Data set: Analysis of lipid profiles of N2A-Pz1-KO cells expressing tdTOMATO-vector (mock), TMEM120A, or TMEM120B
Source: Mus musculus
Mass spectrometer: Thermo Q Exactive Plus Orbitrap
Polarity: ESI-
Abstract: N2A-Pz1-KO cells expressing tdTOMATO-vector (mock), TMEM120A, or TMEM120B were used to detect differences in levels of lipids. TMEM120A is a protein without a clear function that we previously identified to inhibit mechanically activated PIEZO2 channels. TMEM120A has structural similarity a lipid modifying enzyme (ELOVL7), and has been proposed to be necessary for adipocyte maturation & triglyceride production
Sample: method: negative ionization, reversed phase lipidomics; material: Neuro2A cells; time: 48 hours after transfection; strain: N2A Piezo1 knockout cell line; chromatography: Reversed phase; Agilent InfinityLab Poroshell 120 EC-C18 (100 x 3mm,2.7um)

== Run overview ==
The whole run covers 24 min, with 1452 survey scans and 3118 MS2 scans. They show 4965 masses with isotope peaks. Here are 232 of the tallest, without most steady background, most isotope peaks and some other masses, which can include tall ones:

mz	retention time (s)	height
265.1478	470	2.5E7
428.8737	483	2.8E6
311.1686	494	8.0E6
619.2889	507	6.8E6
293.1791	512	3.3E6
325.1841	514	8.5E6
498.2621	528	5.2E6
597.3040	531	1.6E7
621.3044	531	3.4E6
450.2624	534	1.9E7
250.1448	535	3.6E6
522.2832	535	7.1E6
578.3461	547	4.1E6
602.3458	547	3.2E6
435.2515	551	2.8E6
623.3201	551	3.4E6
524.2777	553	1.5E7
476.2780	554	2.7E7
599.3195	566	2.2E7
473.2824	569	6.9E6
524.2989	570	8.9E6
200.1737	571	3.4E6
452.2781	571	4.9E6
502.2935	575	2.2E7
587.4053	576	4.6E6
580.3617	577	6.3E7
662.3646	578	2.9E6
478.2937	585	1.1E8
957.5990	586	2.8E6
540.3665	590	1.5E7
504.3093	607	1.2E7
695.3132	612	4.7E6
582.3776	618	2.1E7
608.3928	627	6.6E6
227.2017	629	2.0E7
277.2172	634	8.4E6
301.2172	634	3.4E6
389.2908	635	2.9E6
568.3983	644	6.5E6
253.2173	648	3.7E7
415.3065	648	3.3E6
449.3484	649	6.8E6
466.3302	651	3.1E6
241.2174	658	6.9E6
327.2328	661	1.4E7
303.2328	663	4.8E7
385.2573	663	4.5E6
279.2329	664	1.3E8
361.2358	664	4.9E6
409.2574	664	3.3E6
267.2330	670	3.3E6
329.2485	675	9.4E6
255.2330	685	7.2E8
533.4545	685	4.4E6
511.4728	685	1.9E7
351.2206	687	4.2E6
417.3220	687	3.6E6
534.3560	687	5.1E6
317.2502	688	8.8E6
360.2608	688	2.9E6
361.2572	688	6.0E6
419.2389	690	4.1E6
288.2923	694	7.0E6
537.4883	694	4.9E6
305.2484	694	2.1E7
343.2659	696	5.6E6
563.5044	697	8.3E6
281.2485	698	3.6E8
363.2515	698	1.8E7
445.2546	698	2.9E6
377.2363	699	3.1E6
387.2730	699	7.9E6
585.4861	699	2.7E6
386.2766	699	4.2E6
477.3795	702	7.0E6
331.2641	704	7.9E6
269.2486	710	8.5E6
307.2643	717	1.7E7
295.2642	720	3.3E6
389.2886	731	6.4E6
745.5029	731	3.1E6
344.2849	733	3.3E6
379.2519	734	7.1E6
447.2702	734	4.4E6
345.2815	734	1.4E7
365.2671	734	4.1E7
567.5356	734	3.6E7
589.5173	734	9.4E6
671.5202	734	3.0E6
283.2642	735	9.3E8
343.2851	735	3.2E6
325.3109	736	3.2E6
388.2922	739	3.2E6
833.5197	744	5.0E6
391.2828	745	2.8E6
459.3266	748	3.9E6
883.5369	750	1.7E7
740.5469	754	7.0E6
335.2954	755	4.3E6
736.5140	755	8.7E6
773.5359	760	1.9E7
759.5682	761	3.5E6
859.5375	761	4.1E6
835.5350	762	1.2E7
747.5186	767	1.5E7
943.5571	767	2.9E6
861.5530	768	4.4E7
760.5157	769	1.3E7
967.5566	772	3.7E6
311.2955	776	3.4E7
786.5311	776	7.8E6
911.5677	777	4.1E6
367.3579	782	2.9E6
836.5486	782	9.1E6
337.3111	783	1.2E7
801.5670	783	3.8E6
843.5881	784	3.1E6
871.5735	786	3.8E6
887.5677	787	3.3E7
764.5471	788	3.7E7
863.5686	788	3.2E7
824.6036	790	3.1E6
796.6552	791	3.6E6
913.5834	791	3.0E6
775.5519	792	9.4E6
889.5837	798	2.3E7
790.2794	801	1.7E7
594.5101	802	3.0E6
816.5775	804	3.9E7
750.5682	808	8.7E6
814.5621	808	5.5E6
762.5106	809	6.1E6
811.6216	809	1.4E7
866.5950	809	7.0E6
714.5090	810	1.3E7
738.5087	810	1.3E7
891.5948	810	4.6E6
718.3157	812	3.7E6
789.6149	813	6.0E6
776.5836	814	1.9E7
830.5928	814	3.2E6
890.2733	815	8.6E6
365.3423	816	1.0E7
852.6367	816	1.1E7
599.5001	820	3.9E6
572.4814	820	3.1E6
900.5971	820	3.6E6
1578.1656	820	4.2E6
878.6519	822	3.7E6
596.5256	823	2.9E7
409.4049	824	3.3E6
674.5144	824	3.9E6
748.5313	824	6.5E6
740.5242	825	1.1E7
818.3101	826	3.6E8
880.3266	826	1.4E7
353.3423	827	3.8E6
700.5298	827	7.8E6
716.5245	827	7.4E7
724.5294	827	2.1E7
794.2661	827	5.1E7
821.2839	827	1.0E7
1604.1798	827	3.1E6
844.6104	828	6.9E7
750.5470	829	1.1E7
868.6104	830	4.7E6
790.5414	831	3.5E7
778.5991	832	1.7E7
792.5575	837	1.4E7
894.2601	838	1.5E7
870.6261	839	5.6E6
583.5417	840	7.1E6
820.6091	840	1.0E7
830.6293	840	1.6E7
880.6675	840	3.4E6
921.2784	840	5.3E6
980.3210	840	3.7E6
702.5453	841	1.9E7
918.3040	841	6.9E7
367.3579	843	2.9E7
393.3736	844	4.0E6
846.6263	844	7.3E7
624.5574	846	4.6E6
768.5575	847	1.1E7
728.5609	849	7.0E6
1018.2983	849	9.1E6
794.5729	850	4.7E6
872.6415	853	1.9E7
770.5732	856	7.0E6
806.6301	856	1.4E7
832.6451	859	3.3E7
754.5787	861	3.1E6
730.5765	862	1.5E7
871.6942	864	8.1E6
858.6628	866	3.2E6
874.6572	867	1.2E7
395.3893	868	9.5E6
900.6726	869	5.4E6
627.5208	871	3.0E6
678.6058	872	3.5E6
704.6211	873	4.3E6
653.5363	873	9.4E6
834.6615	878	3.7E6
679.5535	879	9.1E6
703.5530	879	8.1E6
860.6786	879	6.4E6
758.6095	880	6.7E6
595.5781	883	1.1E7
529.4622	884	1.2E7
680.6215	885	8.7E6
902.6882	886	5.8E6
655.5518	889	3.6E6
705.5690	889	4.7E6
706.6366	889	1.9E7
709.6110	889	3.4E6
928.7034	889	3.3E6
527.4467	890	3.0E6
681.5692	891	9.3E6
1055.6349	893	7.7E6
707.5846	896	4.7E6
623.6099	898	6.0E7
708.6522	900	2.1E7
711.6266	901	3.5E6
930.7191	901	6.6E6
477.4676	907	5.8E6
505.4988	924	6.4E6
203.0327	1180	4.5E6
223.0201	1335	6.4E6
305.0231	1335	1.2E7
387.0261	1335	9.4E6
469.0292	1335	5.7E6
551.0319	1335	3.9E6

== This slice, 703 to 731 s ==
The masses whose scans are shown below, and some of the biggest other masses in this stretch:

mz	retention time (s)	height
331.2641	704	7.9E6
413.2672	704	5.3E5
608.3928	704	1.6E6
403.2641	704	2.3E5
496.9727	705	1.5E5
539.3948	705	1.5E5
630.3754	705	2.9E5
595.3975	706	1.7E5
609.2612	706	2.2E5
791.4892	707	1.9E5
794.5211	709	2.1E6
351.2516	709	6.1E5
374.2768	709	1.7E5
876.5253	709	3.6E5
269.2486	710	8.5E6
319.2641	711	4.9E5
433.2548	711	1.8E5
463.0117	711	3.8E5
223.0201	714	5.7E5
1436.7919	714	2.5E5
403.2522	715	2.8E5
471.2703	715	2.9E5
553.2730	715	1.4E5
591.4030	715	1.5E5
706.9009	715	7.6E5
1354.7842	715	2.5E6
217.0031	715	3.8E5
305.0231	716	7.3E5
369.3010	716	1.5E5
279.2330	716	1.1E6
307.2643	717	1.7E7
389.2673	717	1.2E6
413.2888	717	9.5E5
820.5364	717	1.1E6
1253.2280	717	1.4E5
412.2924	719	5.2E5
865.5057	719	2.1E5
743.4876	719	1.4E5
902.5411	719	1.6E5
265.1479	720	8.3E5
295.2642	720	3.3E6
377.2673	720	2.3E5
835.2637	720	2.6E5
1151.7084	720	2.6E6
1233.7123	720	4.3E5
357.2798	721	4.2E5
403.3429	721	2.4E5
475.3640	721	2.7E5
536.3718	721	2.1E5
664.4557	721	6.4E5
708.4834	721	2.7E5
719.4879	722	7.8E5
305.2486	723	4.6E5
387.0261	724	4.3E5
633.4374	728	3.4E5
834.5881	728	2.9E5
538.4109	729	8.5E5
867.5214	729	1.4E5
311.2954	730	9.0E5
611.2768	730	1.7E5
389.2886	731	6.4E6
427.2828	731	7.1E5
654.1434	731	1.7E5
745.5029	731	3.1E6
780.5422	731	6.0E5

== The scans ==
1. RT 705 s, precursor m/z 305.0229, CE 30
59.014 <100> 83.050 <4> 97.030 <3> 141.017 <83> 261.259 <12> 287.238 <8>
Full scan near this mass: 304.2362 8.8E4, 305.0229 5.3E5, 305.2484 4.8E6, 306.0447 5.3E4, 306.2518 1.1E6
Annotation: Probably not a sample metabolite as such: salt cluster ion, C8H12O8Na3-. Estimated probability 0.96. The spectrum may be mixed.

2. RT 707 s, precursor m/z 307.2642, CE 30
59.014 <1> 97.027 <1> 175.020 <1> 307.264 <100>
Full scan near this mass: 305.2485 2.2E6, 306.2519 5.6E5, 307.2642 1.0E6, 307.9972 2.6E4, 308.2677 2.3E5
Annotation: Composition C20H35O2-; not identified further. A better scan would help confirm this.

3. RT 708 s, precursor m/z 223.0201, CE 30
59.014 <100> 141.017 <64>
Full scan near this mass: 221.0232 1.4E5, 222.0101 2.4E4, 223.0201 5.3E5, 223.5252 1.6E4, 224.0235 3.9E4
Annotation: Probably not a sample metabolite as such: salt cluster ion, C6H9O6Na2-. Estimated probability 0.97.

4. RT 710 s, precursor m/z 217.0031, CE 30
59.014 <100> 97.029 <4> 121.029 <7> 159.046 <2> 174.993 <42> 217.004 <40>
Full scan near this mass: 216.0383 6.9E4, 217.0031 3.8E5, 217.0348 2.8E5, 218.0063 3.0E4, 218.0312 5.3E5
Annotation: Formula candidates: C4H11O6P2- 0.16. Neutral losses: C2H2O to 174.993. By mass alone: 59.014 C2H3O2-.

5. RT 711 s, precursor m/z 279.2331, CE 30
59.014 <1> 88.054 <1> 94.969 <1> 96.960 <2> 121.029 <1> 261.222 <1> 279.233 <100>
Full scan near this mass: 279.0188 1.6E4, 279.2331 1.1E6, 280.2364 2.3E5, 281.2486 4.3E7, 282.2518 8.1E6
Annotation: Composition C18H31O2-; not identified further.

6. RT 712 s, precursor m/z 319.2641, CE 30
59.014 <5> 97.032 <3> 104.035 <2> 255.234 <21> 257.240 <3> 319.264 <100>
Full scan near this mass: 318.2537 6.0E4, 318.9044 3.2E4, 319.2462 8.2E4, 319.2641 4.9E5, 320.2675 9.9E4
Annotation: Composition C21H35O2-; not identified further. Estimated probability 0.91.
Peak formulas, by exact mass: 59.014 C2H3O2-; 255.234 C16H31O2-; 319.264 C21H35O2- (precursor)

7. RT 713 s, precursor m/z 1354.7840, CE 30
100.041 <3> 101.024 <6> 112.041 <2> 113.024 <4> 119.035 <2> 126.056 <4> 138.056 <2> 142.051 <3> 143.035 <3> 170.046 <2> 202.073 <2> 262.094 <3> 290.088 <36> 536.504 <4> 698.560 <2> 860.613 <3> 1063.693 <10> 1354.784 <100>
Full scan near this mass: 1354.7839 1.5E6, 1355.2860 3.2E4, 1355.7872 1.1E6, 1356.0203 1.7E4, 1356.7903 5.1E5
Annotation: Tentatively GM2 d20:1/14:0, CCCCCCCCCCCCCCCC=CC(O)C(COC1OC(CO)C(OC2OC(CO)C(OC3OC(CO)C(O)C(O)C3NC(C)=O)C(OC3(C(=O)O)CC(O)C(NC(C)=O)C(C(O)C(O)CO)O3)C2O)C(O)C1O)NC(=O)CCCCCCCCCCCCC or a related isomer (C65H117N3O26, [M-H]-). Estimated probability 0.52.
Peak formulas, by exact mass: 100.041 C4H6NO2-; 101.024 C4H5O3-; 112.041 C5H6NO2-; 113.024 C5H5O3-; 119.035 C4H7O4-; 126.056 C6H8NO2-; 138.056 C7H8NO2-; 142.051 C6H8NO3-; 143.035 C6H7O4-; 170.046 C7H8NO4-; 202.073 C8H12NO5-; 262.094 C10H16NO7-; 290.088 C11H16NO8-; 860.613 C46H86NO13-; 1354.784 C65H116N3O26- (precursor)

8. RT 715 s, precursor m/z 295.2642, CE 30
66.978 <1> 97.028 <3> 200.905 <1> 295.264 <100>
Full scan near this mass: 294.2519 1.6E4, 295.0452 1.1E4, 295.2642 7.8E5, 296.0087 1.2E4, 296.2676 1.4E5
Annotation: Best ion formula, uncertain: C19H35O2-.

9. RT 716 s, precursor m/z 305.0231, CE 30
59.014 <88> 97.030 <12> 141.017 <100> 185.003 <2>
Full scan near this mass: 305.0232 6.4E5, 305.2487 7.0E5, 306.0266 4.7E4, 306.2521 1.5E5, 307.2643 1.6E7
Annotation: Probably not a sample metabolite as such: salt cluster ion, C8H12O8Na3-. Estimated probability 0.96. The spectrum may be mixed.

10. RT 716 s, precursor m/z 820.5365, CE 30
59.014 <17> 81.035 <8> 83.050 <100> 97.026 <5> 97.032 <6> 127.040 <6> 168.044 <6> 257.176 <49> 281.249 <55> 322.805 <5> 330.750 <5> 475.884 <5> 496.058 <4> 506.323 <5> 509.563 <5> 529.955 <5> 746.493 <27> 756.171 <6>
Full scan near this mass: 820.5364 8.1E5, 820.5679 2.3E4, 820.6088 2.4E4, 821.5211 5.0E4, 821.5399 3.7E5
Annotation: A weak lead: PC 32:2;O2, C40H76NO10P, [M+CH3COO]-. Estimated probability 0.63.
Peak formulas, by exact mass: 59.014 C2H3O2-; 81.035 C5H5O-; 83.050 C5H7O-; 127.040 C6H7O3-; 168.044 C4H11NO4P-; 257.176 C14H25O4-; 281.249 C18H33O2-; 506.323 C25H49NO7P-; 746.493 C39H73NO10P-

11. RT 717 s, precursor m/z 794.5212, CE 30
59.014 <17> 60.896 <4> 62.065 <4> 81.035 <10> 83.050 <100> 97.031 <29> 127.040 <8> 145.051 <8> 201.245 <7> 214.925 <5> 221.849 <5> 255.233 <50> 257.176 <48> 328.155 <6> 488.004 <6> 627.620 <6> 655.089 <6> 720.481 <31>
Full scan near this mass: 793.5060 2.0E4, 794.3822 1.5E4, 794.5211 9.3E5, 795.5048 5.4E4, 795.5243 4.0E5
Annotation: By mass alone: 97.031 C5H5O2-, 59.014 C2H3O2-.

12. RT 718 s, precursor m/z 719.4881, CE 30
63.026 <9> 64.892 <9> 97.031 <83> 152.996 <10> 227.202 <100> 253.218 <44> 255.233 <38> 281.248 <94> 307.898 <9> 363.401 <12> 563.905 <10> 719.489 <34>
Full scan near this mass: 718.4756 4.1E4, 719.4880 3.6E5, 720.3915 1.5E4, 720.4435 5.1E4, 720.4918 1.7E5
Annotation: Fragments are those of a phosphatidylglycerol (or its isomer BMP). Mass fits PG 32:1, C38H73O10P, as [M-H]-.
Peak formulas, by exact mass: 152.996 C3H6O5P-; 227.202 C14H27O2-; 253.218 C16H29O2-; 255.233 C16H31O2-; 281.248 C18H33O2-; 363.401 C26H51-; 719.489 C38H72O10P- (precursor)

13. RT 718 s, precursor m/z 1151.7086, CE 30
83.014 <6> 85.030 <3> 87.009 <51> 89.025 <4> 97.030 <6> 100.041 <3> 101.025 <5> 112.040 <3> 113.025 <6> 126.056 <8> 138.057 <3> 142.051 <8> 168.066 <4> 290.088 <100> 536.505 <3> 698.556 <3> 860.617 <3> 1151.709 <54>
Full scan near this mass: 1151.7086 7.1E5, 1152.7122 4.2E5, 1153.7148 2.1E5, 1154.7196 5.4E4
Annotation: Likely formula C57H104N2O21 ([M-H]-, ion C57H103N2O21-). Estimated probability 0.93. Likely class: Sphingolipids.
Peak formulas, by exact mass: 83.014 C4H3O2-; 87.009 C3H3O3-; 97.030 C5H5O2-; 101.025 C4H5O3-; 113.025 C5H5O3-; 126.056 C6H8NO2-; 142.051 C6H8NO3-; 290.088 C11H16NO8-; 1151.709 C57H103N2O21- (precursor)

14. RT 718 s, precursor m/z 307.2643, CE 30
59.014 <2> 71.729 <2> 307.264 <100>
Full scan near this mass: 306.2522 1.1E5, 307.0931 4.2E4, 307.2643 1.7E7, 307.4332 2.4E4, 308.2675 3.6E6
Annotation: Likely formula C20H36O2 ([M-H]-, ion C20H35O2-). A better scan would help confirm this. Estimated probability 0.71.
Peak formulas, by exact mass: 59.014 C2H3O2-; 307.264 C20H35O2- (precursor)

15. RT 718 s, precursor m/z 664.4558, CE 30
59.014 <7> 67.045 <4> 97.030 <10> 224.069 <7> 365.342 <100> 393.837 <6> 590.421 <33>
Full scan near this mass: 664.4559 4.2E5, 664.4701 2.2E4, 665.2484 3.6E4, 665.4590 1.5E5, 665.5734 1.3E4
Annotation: A weak lead: LPC 24:1, C32H64NO7P, [M+CH3COO]-. Estimated probability 0.65.
Peak formulas, by exact mass: 59.014 C2H3O2-; 97.030 C5H5O2-; 224.069 C7H15NO5P-; 365.342 C24H45O2-; 590.421 C31H61NO7P-

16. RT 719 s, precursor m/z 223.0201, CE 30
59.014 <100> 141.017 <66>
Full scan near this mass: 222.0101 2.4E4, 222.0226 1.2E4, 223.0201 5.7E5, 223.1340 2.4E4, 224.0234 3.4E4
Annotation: Probably not a sample metabolite as such: salt cluster ion, C6H9O6Na2-. Estimated probability 0.97.

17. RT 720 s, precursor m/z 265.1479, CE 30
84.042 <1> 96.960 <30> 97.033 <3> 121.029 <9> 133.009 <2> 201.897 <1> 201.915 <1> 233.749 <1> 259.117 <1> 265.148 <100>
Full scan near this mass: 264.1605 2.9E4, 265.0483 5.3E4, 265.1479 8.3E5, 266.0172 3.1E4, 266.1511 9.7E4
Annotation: Likely Dodecyl sulfate, CCCCCCCCCCCCOS(=O)(=O)O or a close isomer (C12H26O4S, [M-H]-). Estimated probability 0.74.
Peak formulas, by exact mass: 96.960 HO4S-; 265.148 C12H25O4S- (precursor)

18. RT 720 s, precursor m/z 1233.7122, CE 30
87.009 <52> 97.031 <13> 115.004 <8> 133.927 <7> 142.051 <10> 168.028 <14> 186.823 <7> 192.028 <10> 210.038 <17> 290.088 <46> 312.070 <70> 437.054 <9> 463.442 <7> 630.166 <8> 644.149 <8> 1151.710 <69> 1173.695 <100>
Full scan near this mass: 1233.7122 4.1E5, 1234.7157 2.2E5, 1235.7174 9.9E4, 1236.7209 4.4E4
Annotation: Elutes with scan 13, and together they fit one molecule, C57H104N2O21, as [M-H]- there and [M-H+CH3COONa]- here. Going by this scan only: Neutral losses: C2H4O2 to 1173.695. By mass alone: 142.051 C6H8NO3-, 115.004 C4H3O4-, 87.009 C3H3O3-.

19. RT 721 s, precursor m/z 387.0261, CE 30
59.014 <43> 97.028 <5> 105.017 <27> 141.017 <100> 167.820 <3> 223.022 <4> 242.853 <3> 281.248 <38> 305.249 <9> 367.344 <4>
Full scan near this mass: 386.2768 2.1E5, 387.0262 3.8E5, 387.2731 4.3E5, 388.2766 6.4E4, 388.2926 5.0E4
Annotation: Probably not a sample metabolite as such: salt cluster ion, C10H15O10Na4-. Estimated probability 0.84. The spectrum may be mixed.

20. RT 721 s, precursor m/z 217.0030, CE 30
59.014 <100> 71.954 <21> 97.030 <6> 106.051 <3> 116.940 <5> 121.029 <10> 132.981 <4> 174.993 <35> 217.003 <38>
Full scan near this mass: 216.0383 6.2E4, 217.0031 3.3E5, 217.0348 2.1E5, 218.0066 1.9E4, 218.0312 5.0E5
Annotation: Formula candidates: C7H6ClN2O4- 0.11. Neutral losses: C2H2O to 174.993. By mass alone: 59.014 C2H3O2-.

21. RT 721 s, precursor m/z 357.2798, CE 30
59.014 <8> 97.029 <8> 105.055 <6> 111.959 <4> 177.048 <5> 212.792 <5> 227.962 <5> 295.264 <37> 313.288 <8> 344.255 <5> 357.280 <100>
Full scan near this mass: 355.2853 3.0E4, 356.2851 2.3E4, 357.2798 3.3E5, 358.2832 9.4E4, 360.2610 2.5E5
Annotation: Best ion formula, uncertain: C24H37O2-.

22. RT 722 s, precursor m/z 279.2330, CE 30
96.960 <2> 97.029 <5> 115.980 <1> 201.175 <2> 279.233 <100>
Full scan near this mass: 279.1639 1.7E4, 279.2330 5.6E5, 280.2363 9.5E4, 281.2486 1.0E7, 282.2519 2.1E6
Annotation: Best ion formula, uncertain: C18H31O2-. May be an in-source fragment. Estimated probability 0.82.
Peak formulas, by exact mass: 97.029 C5H5O2-; 279.233 C18H31O2- (precursor)

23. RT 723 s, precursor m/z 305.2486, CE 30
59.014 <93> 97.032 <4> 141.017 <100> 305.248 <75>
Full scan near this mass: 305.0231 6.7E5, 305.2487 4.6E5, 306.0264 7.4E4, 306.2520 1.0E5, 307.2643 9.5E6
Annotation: Composition C20H33O2-; not identified further. A better scan would help confirm this. The spectrum may be mixed.

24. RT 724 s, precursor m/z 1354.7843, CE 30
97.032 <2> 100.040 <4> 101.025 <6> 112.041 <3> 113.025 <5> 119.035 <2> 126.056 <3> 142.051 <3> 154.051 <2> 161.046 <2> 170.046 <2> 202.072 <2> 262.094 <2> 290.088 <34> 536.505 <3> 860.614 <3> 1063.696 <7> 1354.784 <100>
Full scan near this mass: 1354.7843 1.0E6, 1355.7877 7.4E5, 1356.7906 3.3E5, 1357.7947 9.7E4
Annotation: Tentatively GM2 d20:1/14:0, CCCCCCCCCCCCCCCC=CC(O)C(COC1OC(CO)C(OC2OC(CO)C(OC3OC(CO)C(O)C(O)C3NC(C)=O)C(OC3(C(=O)O)CC(O)C(NC(C)=O)C(C(O)C(O)CO)O3)C2O)C(O)C1O)NC(=O)CCCCCCCCCCCCC or a related isomer (C65H117N3O26, [M-H]-). Estimated probability 0.52.
Peak formulas, by exact mass: 100.040 C4H6NO2-; 101.025 C4H5O3-; 112.041 C5H6NO2-; 113.025 C5H5O3-; 119.035 C4H7O4-; 126.056 C6H8NO2-; 142.051 C6H8NO3-; 154.051 C7H8NO3-; 161.046 C6H9O5-; 170.046 C7H8NO4-; 202.072 C8H12NO5-; 262.094 C10H16NO7-; 290.088 C11H16NO8-; 860.614 C46H86NO13-; 1354.784 C65H116N3O26- (precursor)

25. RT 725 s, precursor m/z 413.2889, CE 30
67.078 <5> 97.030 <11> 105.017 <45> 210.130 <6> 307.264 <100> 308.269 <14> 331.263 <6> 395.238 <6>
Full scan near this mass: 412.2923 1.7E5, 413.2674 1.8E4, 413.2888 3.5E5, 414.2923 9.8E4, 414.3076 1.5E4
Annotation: No annotation.

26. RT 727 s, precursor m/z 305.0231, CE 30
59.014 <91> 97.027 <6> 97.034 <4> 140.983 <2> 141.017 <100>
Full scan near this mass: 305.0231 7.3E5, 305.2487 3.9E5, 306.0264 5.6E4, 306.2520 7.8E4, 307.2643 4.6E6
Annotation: Probably not a sample metabolite as such: salt cluster ion, C8H12O8Na3-. Estimated probability 0.96.

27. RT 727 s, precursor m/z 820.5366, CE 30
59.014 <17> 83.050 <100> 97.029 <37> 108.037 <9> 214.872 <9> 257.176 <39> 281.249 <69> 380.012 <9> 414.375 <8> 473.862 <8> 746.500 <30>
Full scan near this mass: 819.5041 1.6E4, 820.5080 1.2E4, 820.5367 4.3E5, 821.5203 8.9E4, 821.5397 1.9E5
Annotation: A weak lead: PC 32:2;O2, C40H76NO10P, [M+CH3COO]-. Estimated probability 0.63.
Peak formulas, by exact mass: 59.014 C2H3O2-; 83.050 C5H7O-; 97.029 C5H5O2-; 257.176 C14H25O4-; 281.249 C18H33O2-; 414.375 C28H48NO-; 746.500 C39H73NO10P-

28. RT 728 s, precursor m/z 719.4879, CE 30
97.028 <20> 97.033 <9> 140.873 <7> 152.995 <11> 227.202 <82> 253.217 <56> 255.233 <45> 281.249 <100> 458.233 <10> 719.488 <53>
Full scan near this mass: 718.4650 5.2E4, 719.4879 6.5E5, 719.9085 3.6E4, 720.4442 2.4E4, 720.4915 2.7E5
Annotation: phosphatidylglycerol (or its isomer BMP); PG 32:1; C38H73O10P; [M-H]-.
Peak formulas, by exact mass: 152.995 C3H6O5P-; 227.202 C14H27O2-; 253.217 C16H29O2-; 255.233 C16H31O2-; 281.249 C18H33O2-; 719.488 C38H72O10P- (precursor)

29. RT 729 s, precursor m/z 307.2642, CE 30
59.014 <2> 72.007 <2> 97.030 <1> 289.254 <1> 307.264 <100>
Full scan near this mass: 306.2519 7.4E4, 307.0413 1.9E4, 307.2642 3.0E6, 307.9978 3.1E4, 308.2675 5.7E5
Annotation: A weak lead: FA 20:2, C20H36O2, [M-H]-. Estimated probability 0.52.
Peak formulas, by exact mass: 59.014 C2H3O2-; 97.030 C5H5O2-; 289.254 C20H33O-; 307.264 C20H35O2- (precursor)

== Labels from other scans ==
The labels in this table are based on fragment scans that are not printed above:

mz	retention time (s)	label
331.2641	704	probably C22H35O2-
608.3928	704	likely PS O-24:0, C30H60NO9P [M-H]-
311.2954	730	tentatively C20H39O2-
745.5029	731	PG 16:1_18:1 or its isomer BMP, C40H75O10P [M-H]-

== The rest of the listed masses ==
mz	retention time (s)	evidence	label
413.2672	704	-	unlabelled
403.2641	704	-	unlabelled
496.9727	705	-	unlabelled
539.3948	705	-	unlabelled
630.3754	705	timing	probably [M+Na-2H]- of the molecule that gives 608.3928 (likely PS O-24:0)
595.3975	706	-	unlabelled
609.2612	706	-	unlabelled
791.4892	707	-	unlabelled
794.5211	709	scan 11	unlabelled
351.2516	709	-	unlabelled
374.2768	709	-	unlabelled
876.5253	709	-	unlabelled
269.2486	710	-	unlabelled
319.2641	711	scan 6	C21H35O2-
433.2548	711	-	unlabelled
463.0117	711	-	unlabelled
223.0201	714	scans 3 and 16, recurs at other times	probably a salt cluster ion (perhaps background, or a peak's tail)
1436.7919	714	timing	probably [M-H+CH3COONa]- of the molecule that gives 1354.7842 (tentatively GM2 d20:1/14:0 or an isomer)
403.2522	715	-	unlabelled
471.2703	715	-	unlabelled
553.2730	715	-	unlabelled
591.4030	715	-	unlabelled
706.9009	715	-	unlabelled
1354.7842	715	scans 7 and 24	tentatively GM2 d20:1/14:0 or an isomer, C65H117N3O26 [M-H]-
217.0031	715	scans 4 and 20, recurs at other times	unlabelled (perhaps background, or a peak's tail)
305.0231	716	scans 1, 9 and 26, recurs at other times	probably a salt cluster ion (perhaps background, or a peak's tail)
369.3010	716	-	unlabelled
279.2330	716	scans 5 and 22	probably C18H31O2-
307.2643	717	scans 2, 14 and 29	tentatively FA 20:2, C20H36O2 [M-H]-
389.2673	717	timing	probably [M-H+CH3COONa]- of the molecule that gives 307.2643 (tentatively FA 20:2)
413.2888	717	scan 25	unlabelled
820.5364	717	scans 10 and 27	tentatively PC 32:2;O2, C40H76NO10P [M+CH3COO]-
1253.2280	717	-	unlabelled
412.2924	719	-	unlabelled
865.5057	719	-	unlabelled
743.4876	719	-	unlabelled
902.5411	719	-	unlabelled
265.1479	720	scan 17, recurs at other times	likely Dodecyl sulfate or an isomer, C12H26O4S [M-H]-, usually a lab contaminant (perhaps background, or a peak's tail)
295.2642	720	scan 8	tentatively C19H35O2-
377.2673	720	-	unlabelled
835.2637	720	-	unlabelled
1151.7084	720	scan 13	probably C57H104N2O21 [M-H]-
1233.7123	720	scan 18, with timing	probably [M-H+CH3COONa]- of the molecule that gives 1151.7084 (C57H104N2O21)
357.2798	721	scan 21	tentatively C24H37O2-
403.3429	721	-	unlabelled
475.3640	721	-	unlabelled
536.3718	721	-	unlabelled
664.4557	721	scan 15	tentatively LPC 24:1, C32H64NO7P [M+CH3COO]-
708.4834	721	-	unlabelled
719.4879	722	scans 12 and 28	PG 32:1 or its isomer BMP, C38H73O10P [M-H]-
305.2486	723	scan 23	probably C20H33O2- (the spectrum may be mixed)
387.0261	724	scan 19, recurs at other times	probably a salt cluster ion (perhaps background, or a peak's tail)
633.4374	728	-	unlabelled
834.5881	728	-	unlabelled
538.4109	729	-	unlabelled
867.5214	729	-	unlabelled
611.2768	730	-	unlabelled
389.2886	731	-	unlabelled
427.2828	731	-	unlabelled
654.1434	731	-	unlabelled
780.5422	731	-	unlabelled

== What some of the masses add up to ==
- At 704 s, 2 masses probably come from one molecule, likely PS O-24:0 (C30H60NO9P): 608.3928 [M-H]- and 630.3754 [M+Na-2H]-.
- At 715 s, 2 masses probably come from one molecule, tentatively GM2 d20:1/14:0 or an isomer (C65H117N3O26): 1354.7842 [M-H]- and 1436.7919 [M-H+CH3COONa]-.
- At 717 s, 2 masses probably come from one molecule, tentatively FA 20:2 (C20H36O2): 307.2643 [M-H]- and 389.2673 [M-H+CH3COONa]-.
- At 720 s, 2 masses probably come from one molecule, C57H104N2O21: 1151.7084 [M-H]- and 1233.7123 [M-H+CH3COONa]-.